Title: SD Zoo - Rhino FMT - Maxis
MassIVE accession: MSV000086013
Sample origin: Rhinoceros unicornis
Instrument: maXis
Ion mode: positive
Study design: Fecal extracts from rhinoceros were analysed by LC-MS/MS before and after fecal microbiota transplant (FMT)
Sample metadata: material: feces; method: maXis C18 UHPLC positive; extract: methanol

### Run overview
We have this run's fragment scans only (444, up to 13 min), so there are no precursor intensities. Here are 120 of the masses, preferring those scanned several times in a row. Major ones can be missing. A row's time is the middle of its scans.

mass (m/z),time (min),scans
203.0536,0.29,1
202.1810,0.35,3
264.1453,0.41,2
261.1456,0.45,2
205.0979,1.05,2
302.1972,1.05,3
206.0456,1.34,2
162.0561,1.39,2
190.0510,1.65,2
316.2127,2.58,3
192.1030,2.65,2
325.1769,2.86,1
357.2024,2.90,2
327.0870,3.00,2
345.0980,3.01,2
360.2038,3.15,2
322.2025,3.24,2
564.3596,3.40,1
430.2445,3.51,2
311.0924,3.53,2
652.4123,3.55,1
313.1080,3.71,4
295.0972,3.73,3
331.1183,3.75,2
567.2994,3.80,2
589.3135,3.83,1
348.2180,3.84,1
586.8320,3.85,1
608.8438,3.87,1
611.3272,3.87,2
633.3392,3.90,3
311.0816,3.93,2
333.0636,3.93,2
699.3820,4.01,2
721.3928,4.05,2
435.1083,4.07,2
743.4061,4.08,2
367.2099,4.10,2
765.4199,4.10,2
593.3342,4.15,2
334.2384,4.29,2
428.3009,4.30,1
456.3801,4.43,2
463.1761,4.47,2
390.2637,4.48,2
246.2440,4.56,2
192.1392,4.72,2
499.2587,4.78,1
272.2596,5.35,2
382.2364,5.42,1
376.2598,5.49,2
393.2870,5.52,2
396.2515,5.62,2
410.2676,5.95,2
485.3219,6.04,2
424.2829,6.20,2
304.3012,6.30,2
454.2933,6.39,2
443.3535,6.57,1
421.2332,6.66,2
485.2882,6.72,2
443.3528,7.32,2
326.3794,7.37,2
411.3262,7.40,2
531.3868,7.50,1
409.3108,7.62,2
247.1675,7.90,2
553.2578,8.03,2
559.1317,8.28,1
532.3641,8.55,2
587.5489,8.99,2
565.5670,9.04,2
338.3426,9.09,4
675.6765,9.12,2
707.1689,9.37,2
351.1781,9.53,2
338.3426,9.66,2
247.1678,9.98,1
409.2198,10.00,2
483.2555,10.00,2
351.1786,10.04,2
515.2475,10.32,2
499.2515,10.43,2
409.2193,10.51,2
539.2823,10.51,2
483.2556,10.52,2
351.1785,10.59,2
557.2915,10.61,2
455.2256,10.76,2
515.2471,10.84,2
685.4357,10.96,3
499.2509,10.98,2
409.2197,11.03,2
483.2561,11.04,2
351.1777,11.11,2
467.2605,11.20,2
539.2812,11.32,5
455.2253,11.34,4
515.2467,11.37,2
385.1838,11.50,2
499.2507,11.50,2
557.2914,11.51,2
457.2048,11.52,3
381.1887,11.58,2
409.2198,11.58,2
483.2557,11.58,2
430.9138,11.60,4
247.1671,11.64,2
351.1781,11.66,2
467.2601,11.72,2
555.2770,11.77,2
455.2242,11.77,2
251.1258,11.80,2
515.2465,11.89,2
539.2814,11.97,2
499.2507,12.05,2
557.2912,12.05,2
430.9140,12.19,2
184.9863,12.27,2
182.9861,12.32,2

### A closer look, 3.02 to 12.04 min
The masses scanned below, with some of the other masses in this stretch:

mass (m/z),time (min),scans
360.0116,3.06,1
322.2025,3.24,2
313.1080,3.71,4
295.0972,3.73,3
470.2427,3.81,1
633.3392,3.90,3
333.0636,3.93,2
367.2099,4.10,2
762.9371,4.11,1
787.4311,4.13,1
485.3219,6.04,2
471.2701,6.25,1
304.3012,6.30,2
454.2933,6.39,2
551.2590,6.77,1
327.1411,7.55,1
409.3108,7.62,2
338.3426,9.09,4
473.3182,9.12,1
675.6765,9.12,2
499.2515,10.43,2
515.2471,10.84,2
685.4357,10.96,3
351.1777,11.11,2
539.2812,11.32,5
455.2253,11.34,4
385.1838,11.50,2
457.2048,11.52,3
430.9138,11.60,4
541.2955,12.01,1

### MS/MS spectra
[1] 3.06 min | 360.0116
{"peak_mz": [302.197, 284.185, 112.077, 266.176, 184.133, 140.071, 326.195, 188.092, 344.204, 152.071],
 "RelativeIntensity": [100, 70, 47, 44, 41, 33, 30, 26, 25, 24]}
No annotation.

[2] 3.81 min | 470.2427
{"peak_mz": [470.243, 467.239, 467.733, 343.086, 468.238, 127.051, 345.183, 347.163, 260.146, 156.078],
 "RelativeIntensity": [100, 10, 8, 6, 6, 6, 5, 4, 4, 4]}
Unknown.

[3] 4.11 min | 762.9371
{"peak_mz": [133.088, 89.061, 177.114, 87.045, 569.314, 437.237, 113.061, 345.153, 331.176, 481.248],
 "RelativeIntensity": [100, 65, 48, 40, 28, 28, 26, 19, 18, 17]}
Fragments with one fitting formula: 89.061 C4H9O2+, 87.045 C4H7O2+. Possible markers: 89.061 (polyethylene glycol unit).

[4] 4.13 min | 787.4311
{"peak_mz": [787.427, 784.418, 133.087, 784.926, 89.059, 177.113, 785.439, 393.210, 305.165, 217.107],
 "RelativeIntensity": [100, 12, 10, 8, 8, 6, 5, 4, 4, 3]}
Fragments with one fitting formula: 89.059 C4H9O2+. Possible markers: 89.059 (polyethylene glycol unit).

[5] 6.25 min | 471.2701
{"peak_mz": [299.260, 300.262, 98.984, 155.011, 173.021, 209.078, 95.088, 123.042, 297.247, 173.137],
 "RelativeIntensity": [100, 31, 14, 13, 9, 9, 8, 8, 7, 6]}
Likely the lipid LPG 15:0 (C21H43O9P, [M+H]+).
Peak assignments: 299.260 C18H35O3+; 297.247 C18H33O3+; 173.021 C3H10O6P+; 155.011 C3H8O5P+; 98.984 H4O4P+; 95.088 C7H11+

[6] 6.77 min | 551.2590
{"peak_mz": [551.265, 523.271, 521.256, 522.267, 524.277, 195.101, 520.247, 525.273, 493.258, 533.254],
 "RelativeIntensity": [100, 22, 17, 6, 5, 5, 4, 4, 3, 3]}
Best ion formula, uncertain: C30H40NaO8+. This scan alone may not settle the call.
Peak assignments: 551.265 precursor; 533.254 C30H38NaO7+ (H2O lost); 523.271 C29H40NaO7+ (CO lost); 521.256 C29H38NaO7+ (CH2O lost)

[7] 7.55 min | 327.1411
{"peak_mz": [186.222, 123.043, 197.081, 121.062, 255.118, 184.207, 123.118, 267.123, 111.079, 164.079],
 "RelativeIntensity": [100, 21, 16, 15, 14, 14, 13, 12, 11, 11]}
Neutral losses: C2H4O2 to 267.123. Fragments with one fitting formula: 123.118 C9H15+.

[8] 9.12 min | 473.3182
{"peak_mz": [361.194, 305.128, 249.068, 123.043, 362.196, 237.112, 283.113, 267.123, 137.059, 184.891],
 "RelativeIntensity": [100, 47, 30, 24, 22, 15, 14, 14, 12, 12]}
Ion formula C29H46O3P+; adduct and structure open. This scan alone may not settle the call.

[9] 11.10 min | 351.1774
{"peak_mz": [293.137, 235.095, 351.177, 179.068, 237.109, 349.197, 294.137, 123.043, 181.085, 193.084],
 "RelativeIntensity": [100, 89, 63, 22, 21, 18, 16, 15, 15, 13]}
Likely formula C17H28O6 ([M+Na]+, ion C17H28NaO6+).
Peak assignments: 351.177 precursor; 293.137 C14H22NaO5+ (C3H6O lost); 235.095 C11H16NaO4+; 193.084 C9H14NaO3+; 181.085 C8H14NaO3+; 179.068 C8H12NaO3+

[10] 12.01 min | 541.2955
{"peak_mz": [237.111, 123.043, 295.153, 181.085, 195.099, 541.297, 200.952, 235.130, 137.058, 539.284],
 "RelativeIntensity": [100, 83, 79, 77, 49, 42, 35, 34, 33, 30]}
Tentative formulas, best first: C27H45N2O7S+ 0.15.

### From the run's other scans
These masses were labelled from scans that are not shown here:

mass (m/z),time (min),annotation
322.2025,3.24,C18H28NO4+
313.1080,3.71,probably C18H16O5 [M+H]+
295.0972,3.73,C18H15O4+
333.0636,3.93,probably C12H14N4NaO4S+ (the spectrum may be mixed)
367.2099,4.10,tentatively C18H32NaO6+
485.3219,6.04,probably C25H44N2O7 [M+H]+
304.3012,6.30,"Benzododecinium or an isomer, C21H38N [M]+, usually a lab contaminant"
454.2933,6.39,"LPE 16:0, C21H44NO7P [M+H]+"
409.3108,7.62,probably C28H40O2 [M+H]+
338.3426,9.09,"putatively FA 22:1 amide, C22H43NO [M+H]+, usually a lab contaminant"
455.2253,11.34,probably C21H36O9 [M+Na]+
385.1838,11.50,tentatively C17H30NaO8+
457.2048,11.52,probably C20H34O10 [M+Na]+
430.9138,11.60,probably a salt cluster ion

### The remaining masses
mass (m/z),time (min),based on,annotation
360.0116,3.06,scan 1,unassigned
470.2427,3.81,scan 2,unassigned
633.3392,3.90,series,"likely a PEG-type polymer or detergent, one of a series 44.026 Da apart in neutral mass"
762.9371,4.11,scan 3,unassigned
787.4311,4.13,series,"likely a PEG-type polymer or detergent, one of a series 44.026 Da apart in neutral mass"
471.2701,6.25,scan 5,"likely LPG 15:0, C21H43O9P [M+H]+"
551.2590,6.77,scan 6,tentatively C30H40NaO8+
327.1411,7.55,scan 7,unassigned
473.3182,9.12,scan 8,probably C29H46O3P+
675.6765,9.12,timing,"probably [2M+H]+ of the molecule that gives 338.3426 (putatively FA 22:1 amide), usually a lab contaminant"
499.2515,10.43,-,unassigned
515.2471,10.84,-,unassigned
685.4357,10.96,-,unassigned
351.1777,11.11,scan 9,probably C17H28O6 [M+Na]+
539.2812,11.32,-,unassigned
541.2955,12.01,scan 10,unassigned

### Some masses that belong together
- At 9.09 min, 2 masses probably come from one molecule, putatively FA 22:1 amide (C22H43NO), usually a lab contaminant: 338.3426 [M+H]+ and 675.6765 [2M+H]+.